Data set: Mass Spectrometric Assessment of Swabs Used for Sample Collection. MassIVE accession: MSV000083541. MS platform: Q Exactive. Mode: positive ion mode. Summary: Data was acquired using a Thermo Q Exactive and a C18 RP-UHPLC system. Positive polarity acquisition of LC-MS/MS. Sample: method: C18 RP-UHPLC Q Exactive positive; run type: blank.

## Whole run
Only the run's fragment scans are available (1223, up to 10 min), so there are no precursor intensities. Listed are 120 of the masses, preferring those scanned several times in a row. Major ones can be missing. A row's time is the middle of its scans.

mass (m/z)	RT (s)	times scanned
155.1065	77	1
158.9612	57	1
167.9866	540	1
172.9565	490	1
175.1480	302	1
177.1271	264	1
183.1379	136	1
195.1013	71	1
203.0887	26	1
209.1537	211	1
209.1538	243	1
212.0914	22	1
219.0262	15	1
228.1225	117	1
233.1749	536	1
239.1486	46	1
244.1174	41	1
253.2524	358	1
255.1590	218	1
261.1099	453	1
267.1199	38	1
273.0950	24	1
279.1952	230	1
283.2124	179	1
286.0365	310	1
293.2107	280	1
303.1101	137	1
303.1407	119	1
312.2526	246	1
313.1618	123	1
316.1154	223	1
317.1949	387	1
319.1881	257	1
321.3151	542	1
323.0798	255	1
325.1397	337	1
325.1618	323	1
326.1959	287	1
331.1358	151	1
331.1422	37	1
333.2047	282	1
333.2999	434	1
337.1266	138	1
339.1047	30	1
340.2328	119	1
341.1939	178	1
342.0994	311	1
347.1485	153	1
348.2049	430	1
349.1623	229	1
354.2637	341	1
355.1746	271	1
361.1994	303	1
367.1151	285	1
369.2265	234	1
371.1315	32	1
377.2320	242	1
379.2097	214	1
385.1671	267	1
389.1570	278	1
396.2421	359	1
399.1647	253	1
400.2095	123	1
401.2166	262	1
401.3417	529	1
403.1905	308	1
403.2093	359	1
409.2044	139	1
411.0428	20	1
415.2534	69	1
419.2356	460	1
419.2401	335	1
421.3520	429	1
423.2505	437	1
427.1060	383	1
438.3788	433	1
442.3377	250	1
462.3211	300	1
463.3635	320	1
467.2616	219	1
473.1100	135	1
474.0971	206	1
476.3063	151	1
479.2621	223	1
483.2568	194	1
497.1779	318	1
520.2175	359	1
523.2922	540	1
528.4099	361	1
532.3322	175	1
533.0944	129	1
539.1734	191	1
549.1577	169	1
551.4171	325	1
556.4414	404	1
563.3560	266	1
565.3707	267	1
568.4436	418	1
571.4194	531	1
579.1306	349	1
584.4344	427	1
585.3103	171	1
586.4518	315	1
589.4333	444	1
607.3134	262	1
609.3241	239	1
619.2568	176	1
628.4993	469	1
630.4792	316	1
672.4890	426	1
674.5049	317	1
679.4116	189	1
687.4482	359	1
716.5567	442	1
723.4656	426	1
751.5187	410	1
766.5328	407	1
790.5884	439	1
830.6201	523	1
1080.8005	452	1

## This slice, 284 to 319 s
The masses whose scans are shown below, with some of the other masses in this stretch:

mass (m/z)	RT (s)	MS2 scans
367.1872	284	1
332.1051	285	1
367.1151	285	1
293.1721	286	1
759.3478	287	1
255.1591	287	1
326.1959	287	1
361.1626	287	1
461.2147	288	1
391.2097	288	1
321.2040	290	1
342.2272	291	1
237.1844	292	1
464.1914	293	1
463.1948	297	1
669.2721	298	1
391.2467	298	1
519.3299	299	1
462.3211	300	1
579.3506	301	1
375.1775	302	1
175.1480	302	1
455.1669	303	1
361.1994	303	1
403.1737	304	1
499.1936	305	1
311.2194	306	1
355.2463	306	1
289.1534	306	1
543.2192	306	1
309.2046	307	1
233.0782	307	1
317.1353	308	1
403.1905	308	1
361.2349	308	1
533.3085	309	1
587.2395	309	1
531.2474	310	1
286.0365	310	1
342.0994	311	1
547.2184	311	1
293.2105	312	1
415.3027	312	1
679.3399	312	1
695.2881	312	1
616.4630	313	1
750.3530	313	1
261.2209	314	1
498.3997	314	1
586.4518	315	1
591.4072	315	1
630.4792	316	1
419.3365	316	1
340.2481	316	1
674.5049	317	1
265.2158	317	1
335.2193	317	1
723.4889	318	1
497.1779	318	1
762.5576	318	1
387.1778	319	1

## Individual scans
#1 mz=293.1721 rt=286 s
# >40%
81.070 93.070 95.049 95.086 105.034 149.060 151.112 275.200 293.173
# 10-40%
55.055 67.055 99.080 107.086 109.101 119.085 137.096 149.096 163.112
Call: Composition C15H26NaO4+; not identified further. Another ion of the same compound would help confirm this.
Annotated peaks:
- 55.055 C4H7+
- 67.055 C5H7+
- 81.070 C6H9+
- 93.070 C7H9+
- 95.049 C6H7O+
- 95.086 C7H11+
- 99.080 C6H11O+
- 105.034 C7H5O+
- 107.086 C8H11+
- 109.101 C8H13+
- 119.085 C9H11+
- 137.096 C9H13O+
- 149.060 C9H9O2+
- 149.096 C10H13O+
- 151.112 C10H15O+
- 163.112 C11H15O+
- 293.173 C15H26NaO4+ precursor

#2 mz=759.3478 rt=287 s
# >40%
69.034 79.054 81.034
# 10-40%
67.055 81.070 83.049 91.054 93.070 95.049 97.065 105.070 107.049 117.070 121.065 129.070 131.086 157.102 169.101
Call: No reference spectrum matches. Candidate ion formulas, none certain: C29H59O22+ 0.43. Fragments with one fitting formula: 169.101 C13H13+, 157.102 C12H13+, 131.086 C10H11+, 129.070 C10H9+, 121.065 C8H9O+, 117.070 C9H9+, 107.049 C7H7O+, 105.070 C8H9+, 97.065 C6H9O+, 95.049 C6H7O+, 93.070 C7H9+, 91.054 C7H7+, 83.049 C5H7O+, 81.070 C6H9+, 81.034 C5H5O+, 79.054 C6H7+, 69.034 C4H5O+, 67.055 C5H7+. Commonly read as 91.054 (benzyl or tropylium), though other structures fit.

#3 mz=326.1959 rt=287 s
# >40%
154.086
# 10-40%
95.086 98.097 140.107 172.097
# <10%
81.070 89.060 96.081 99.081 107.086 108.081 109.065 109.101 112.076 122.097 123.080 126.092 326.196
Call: Ion C17H28NO5+, likely [M+H]+ of C17H27NO5; structure open.
Annotated peaks:
- 81.070 C6H9+
- 95.086 C7H11+
- 96.081 C6H10N+
- 98.097 C6H12N+
- 99.081 C6H11O+
- 107.086 C8H11+
- 108.081 C7H10N+
- 109.065 C7H9O+
- 109.101 C8H13+
- 112.076 C6H10NO+
- 122.097 C8H12N+
- 123.080 C8H11O+
- 126.092 C7H12NO+
- 140.107 C8H14NO+
- 154.086 C8H12NO2+
- 172.097 C8H14NO3+
- 326.196 C17H28NO5+ precursor

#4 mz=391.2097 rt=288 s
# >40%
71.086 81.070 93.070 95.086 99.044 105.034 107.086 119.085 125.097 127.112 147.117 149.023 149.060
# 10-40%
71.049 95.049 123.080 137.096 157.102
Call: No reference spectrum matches. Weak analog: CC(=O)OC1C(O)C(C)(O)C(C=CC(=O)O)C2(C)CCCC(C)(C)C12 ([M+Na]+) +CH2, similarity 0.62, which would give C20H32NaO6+. Candidate ion formulas, none certain: C22H31O6+ 0.42. Fragments with one fitting formula: 157.102 C12H13+, 147.117 C11H15+, 137.096 C9H13O+, 127.112 C8H15O+, 125.097 C8H13O+, 123.080 C8H11O+, 119.085 C9H11+, 107.086 C8H11+, 99.044 C5H7O2+, 95.086 C7H11+, 95.049 C6H7O+, 93.070 C7H9+, 81.070 C6H9+, 71.086 C5H11+, 71.049 C4H7O+.

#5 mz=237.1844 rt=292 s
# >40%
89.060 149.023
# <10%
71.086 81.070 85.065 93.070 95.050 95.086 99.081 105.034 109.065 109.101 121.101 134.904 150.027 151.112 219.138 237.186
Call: Ion formula probably C15H25O2+. Some main peaks are unassigned, so the spectrum may be mixed.

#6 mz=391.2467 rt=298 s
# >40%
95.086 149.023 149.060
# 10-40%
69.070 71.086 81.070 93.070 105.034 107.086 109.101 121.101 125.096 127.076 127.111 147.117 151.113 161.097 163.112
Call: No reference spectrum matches. Candidate ion formulas, none certain: C23H35O5+ 0.82. Assuming C23H35O5+: fragment formulas: 163.112 C11H15O+, 161.097 C11H13O+, 151.113 C10H15O+, 149.060 C9H9O2+, 149.023 C8H5O3+, 147.117 C11H15+, 127.111 C8H15O+, 127.076 C7H11O2+, 125.096 C8H13O+, 121.101 C9H13+, 109.101 C8H13+, 107.086 C8H11+, 105.034 C7H5O+, 95.086 C7H11+, 93.070 C7H9+, 81.070 C6H9+, 71.086 C5H11+, 69.070 C5H9+.

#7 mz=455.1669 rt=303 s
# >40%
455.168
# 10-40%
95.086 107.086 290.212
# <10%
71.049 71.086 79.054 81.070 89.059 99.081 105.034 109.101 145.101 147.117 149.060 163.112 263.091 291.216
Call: Ion formula probably C23H28NaO8+.
Annotated peaks:
- 71.049 C4H7O+
- 71.086 C5H11+
- 79.054 C6H7+
- 81.070 C6H9+
- 89.059 C4H9O2+
- 95.086 C7H11+
- 99.081 C6H11O+
- 105.034 C7H5O+
- 107.086 C8H11+
- 109.101 C8H13+
- 145.101 C11H13+
- 147.117 C11H15+
- 149.060 C9H9O2+
- 163.112 C11H15O+
- 263.091 C14H15O5+
- 455.168 C23H28NaO8+ precursor

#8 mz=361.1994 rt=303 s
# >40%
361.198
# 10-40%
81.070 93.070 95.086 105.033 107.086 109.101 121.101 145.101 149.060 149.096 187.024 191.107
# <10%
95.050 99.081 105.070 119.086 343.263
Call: Ion formula probably C19H30NaO5+.
Annotated peaks:
- 81.070 C6H9+
- 93.070 C7H9+
- 95.050 C6H7O+
- 95.086 C7H11+
- 99.081 C6H11O+
- 105.033 C7H5O+
- 105.070 C8H9+
- 107.086 C8H11+
- 109.101 C8H13+
- 119.086 C9H11+
- 121.101 C9H13+
- 145.101 C11H13+
- 149.060 C9H9O2+
- 149.096 C10H13O+
- 191.107 C12H15O2+
- 361.198 C19H30NaO5+ precursor

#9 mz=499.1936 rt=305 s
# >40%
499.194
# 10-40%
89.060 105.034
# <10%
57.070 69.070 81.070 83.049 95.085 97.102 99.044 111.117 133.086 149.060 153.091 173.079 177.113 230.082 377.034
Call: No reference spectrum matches. Candidate ion formulas, none certain: C25H32NaO9+ 0.10. Fragments with one fitting formula: 133.086 C6H13O3+, 111.117 C8H15+, 99.044 C5H7O2+, 97.102 C7H13+, 95.085 C7H11+, 89.060 C4H9O2+, 83.049 C5H7O+, 81.070 C6H9+, 69.070 C5H9+, 57.070 C4H9+. Commonly read as 133.086 (polyethylene glycol unit), 89.060 (polyethylene glycol unit), though other structures fit.

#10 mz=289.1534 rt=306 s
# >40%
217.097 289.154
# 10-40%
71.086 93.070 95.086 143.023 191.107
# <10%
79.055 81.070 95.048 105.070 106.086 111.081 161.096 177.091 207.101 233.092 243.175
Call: Ion formula probably C16H21N2O3+. The call may need more than this one scan.
Annotated peaks:
- 71.086 C5H11+
- 79.055 C6H7+
- 81.070 C6H9+
- 93.070 C7H9+
- 95.086 C7H11+
- 105.070 C8H9+
- 106.086 C4H12NO2+
- 111.081 C7H11O+
- 161.096 C11H13O+
- 177.091 C11H13O2+
- 191.107 C12H15O2+
- 207.101 C12H15O3+
- 217.097 C12H13N2O2+
- 233.092 C12H13N2O3+
- 289.154 C16H21N2O3+ precursor

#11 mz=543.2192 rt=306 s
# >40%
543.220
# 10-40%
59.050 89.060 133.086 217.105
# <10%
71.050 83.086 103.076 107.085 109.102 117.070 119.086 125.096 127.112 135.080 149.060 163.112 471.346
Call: Ion formula probably C27H36NaO10+.
Annotated peaks:
- 59.050 C3H7O+
- 71.050 C4H7O+
- 83.086 C6H11+
- 89.060 C4H9O2+
- 103.076 C5H11O2+
- 107.085 C8H11+
- 109.102 C8H13+
- 117.070 C9H9+
- 119.086 C9H11+
- 125.096 C8H13O+
- 127.112 C8H15O+
- 133.086 C6H13O3+
- 135.080 C9H11O+
- 149.060 C9H9O2+
- 163.112 C11H15O+
- 217.105 C8H18NaO5+
- 543.220 C27H36NaO10+ precursor

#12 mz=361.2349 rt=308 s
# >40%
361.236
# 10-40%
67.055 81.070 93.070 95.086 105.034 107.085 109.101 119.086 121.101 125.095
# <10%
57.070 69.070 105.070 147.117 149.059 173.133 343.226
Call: Ion formula probably C20H34NaO4+.
Annotated peaks:
- 57.070 C4H9+
- 67.055 C5H7+
- 69.070 C5H9+
- 81.070 C6H9+
- 93.070 C7H9+
- 95.086 C7H11+
- 105.034 C7H5O+
- 105.070 C8H9+
- 107.085 C8H11+
- 109.101 C8H13+
- 119.086 C9H11+
- 121.101 C9H13+
- 125.095 C8H13O+
- 147.117 C11H15+
- 149.059 C9H9O2+
- 173.133 C13H17+
- 361.236 C20H34NaO4+ precursor

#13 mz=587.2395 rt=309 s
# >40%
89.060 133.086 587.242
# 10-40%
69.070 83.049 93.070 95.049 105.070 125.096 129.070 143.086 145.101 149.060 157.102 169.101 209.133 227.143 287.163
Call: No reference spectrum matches. Candidate ion formulas, none certain: C21H39N4O15+ 0.25. Fragments with one fitting formula: 169.101 C13H13+, 157.102 C12H13+, 145.101 C11H13+, 143.086 C11H11+, 133.086 C6H13O3+, 129.070 C10H9+, 125.096 C8H13O+, 105.070 C8H9+, 95.049 C6H7O+, 93.070 C7H9+, 89.060 C4H9O2+, 83.049 C5H7O+, 69.070 C5H9+. Commonly read as 133.086 (polyethylene glycol unit), 89.060 (polyethylene glycol unit), though other structures fit.

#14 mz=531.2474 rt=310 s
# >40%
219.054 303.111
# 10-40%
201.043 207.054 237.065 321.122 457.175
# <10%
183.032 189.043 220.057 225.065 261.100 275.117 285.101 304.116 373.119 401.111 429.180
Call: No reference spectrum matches. Candidate ion formulas, none certain: C23H39N4O8S+ 0.11.

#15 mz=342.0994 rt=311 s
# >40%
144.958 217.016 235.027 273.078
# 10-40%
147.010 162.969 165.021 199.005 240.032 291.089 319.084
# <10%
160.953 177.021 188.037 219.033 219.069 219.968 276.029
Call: Probably not a sample metabolite as such: iron adduct ion, FeC14H24NO5+.

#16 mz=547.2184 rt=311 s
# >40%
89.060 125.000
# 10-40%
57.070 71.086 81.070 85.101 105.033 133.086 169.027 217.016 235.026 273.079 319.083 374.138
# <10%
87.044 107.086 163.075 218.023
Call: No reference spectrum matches. Formula: undetermined. Fragments with one fitting formula: 133.086 C6H13O3+, 107.086 C8H11+, 89.060 C4H9O2+, 87.044 C4H7O2+, 85.101 C6H13+, 81.070 C6H9+, 71.086 C5H11+, 57.070 C4H9+. Commonly read as 133.086 (polyethylene glycol unit), 89.060 (polyethylene glycol unit), though other structures fit.

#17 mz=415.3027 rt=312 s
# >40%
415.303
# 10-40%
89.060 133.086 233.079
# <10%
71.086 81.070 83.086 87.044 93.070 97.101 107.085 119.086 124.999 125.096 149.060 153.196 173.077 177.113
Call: Ion formula probably C21H44NaO6+. Another ion of the same compound would help confirm this.
Annotated peaks:
- 71.086 C5H11+
- 81.070 C6H9+
- 83.086 C6H11+
- 87.044 C4H7O2+
- 93.070 C7H9+
- 97.101 C7H13+
- 107.085 C8H11+
- 119.086 C9H11+
- 125.096 C8H13O+
- 415.303 C21H44NaO6+ precursor

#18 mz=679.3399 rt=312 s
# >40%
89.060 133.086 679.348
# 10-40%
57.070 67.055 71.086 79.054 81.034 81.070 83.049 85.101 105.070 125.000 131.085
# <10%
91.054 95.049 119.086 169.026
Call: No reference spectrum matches. Formula: undetermined. Fragments with one fitting formula: 133.086 C6H13O3+, 131.085 C10H11+, 119.086 C9H11+, 105.070 C8H9+, 95.049 C6H7O+, 91.054 C7H7+, 89.060 C4H9O2+, 85.101 C6H13+, 83.049 C5H7O+, 81.070 C6H9+, 81.034 C5H5O+, 79.054 C6H7+, 71.086 C5H11+, 67.055 C5H7+, 57.070 C4H9+. Commonly read as 133.086 (polyethylene glycol unit), 89.060 (polyethylene glycol unit), though other structures fit.

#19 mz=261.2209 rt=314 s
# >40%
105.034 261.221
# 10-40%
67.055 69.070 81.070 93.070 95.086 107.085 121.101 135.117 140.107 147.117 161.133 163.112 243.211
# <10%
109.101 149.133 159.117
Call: Composition C18H29O+; not identified further.
Annotated peaks:
- 67.055 C5H7+
- 69.070 C5H9+
- 81.070 C6H9+
- 93.070 C7H9+
- 95.086 C7H11+
- 105.034 C7H5O+
- 107.085 C8H11+
- 109.101 C8H13+
- 121.101 C9H13+
- 135.117 C10H15+
- 147.117 C11H15+
- 149.133 C11H17+
- 159.117 C12H15+
- 161.133 C12H17+
- 163.112 C11H15O+
- 243.211 C18H27+
- 261.221 C18H29O+ precursor

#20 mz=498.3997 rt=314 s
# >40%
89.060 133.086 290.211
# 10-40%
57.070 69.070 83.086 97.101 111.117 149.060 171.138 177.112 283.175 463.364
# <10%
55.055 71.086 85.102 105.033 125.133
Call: Ion C25H56NO8+, likely [M+NH4]+ of C25H52O8; structure open.
Annotated peaks:
- 55.055 C4H7+
- 57.070 C4H9+
- 69.070 C5H9+
- 71.086 C5H11+
- 83.086 C6H11+
- 85.102 C6H13+
- 89.060 C4H9O2+
- 97.101 C7H13+
- 105.033 C7H5O+
- 111.117 C8H15+
- 125.133 C9H17+
- 133.086 C6H13O3+
- 149.060 C9H9O2+
- 171.138 C10H19O2+
- 177.112 C8H17O4+
- 283.175 C12H27O7+
- 463.364 C25H51O7+
Possible structures for C25H52O8 [M+NH4]+ (probability):
- CCCCCCCCCCCC(O)COCCOCCOCCOCCOCCOCCO (in silico): 0.10
- CCCCCCCCCCCOCCOCCOCCOCCOCCOCCOCCO: 0.04
- not listed: 0.86

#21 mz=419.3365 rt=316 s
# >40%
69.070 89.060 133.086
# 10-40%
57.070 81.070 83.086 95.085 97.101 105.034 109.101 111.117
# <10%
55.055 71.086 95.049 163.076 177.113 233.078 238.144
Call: Level 3: related to the [M+H]+ ion of Laureth-5, CCCCCCCCCCCCOCCOCCOCCOCCOCCO, with +C (+12.0000 Da). Formula C23H46O6, [M+H]+. The formula is firmer than the structure.
Annotated peaks:
- 55.055 C4H7+
- 57.070 C4H9+
- 69.070 C5H9+
- 71.086 C5H11+
- 81.070 C6H9+
- 83.086 C6H11+
- 95.085 C7H11+
- 97.101 C7H13+
- 109.101 C8H13+
- 111.117 C8H15+

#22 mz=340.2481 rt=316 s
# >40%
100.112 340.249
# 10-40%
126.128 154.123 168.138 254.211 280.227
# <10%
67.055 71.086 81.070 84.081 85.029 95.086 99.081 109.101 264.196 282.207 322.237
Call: Composition C19H34NO4+; not identified further.
Annotated peaks:
- 67.055 C5H7+
- 71.086 C5H11+
- 81.070 C6H9+
- 84.081 C5H10N+
- 85.029 C4H5O2+
- 95.086 C7H11+
- 99.081 C6H11O+
- 100.112 C6H14N+
- 109.101 C8H13+
- 126.128 C8H16N+
- 154.123 C9H16NO+
- 168.138 C10H18NO+
- 254.211 C15H28NO2+
- 264.196 C16H26NO2+
- 280.227 C17H30NO2+
- 282.207 C16H28NO3+
- 322.237 C19H32NO3+
- 340.249 C19H34NO4+ precursor

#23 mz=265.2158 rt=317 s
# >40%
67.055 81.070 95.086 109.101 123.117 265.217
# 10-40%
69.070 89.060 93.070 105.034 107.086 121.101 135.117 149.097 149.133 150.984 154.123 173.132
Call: Composition C17H29O2+; not identified further.
Annotated peaks:
- 67.055 C5H7+
- 69.070 C5H9+
- 81.070 C6H9+
- 93.070 C7H9+
- 95.086 C7H11+
- 105.034 C7H5O+
- 107.086 C8H11+
- 109.101 C8H13+
- 121.101 C9H13+
- 123.117 C9H15+
- 135.117 C10H15+
- 149.097 C10H13O+
- 149.133 C11H17+
- 265.217 C17H29O2+ precursor

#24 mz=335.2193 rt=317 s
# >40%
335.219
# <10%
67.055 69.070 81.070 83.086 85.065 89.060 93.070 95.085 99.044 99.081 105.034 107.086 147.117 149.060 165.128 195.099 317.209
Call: Composition C18H32NaO4+; not identified further. Another ion of the same compound would help confirm this.
Annotated peaks:
- 67.055 C5H7+
- 69.070 C5H9+
- 81.070 C6H9+
- 83.086 C6H11+
- 85.065 C5H9O+
- 93.070 C7H9+
- 95.085 C7H11+
- 99.044 C5H7O2+
- 99.081 C6H11O+
- 105.034 C7H5O+
- 107.086 C8H11+
- 147.117 C11H15+
- 149.060 C9H9O2+
- 165.128 C11H17O+
- 195.099 C9H16NaO3+
- 317.209 C18H30NaO3+
- 335.219 C18H32NaO4+ precursor

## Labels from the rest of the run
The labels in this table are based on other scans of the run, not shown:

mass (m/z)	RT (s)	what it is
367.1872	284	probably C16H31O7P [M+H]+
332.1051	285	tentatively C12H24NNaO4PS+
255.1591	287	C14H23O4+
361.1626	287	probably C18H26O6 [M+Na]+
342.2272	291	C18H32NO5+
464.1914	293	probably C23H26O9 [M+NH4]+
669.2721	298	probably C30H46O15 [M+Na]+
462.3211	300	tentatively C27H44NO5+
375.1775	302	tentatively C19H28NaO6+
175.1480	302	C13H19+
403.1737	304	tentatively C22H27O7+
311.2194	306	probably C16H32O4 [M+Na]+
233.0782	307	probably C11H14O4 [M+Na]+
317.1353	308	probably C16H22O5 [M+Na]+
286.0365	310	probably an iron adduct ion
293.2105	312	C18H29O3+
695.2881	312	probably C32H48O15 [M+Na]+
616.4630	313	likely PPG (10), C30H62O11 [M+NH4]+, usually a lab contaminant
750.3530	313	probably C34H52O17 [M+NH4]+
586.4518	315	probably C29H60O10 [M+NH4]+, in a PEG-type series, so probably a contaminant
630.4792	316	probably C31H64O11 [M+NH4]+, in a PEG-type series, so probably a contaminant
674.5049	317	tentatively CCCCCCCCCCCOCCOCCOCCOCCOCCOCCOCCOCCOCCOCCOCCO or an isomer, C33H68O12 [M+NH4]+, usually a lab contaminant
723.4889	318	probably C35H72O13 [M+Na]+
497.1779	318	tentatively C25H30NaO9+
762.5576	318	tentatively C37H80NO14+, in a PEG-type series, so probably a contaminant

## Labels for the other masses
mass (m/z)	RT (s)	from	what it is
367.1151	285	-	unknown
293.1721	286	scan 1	probably C15H26NaO4+
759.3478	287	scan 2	unknown
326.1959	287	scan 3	probably C17H27NO5 [M+H]+
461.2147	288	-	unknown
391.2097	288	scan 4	unknown
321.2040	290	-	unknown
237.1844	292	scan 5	tentatively C15H25O2+ (the spectrum may be mixed)
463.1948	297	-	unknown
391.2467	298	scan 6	unknown
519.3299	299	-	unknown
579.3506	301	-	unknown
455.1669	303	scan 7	tentatively C23H28NaO8+
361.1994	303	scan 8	tentatively C19H30NaO5+
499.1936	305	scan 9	unknown
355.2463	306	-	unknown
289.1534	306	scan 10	tentatively C16H21N2O3+
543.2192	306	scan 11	tentatively C27H36NaO10+
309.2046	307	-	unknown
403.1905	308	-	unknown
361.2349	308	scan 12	tentatively C20H34NaO4+
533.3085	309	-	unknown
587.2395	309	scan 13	unknown
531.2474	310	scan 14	unknown
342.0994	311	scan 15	probably an iron adduct ion
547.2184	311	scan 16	unknown
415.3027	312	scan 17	tentatively C21H44NaO6+
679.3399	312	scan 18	unknown
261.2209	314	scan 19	C18H29O+
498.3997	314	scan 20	probably C25H52O8 [M+NH4]+, in a PEG-type series, so probably a contaminant
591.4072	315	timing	probably [M+Na]+ of the molecule that gives 586.4518 (C29H60O10), in a PEG-type series, so probably a contaminant
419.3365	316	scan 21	probably C23H46O6 [M+H]+
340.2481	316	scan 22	C19H34NO4+
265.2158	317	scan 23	C17H29O2+
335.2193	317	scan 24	probably C18H32NaO4+
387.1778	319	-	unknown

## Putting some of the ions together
- At 315 s, 2 masses probably come from one molecule, C29H60O10, in a PEG-type series, so probably a contaminant: 586.4518 [M+NH4]+ and 591.4072 [M+Na]+.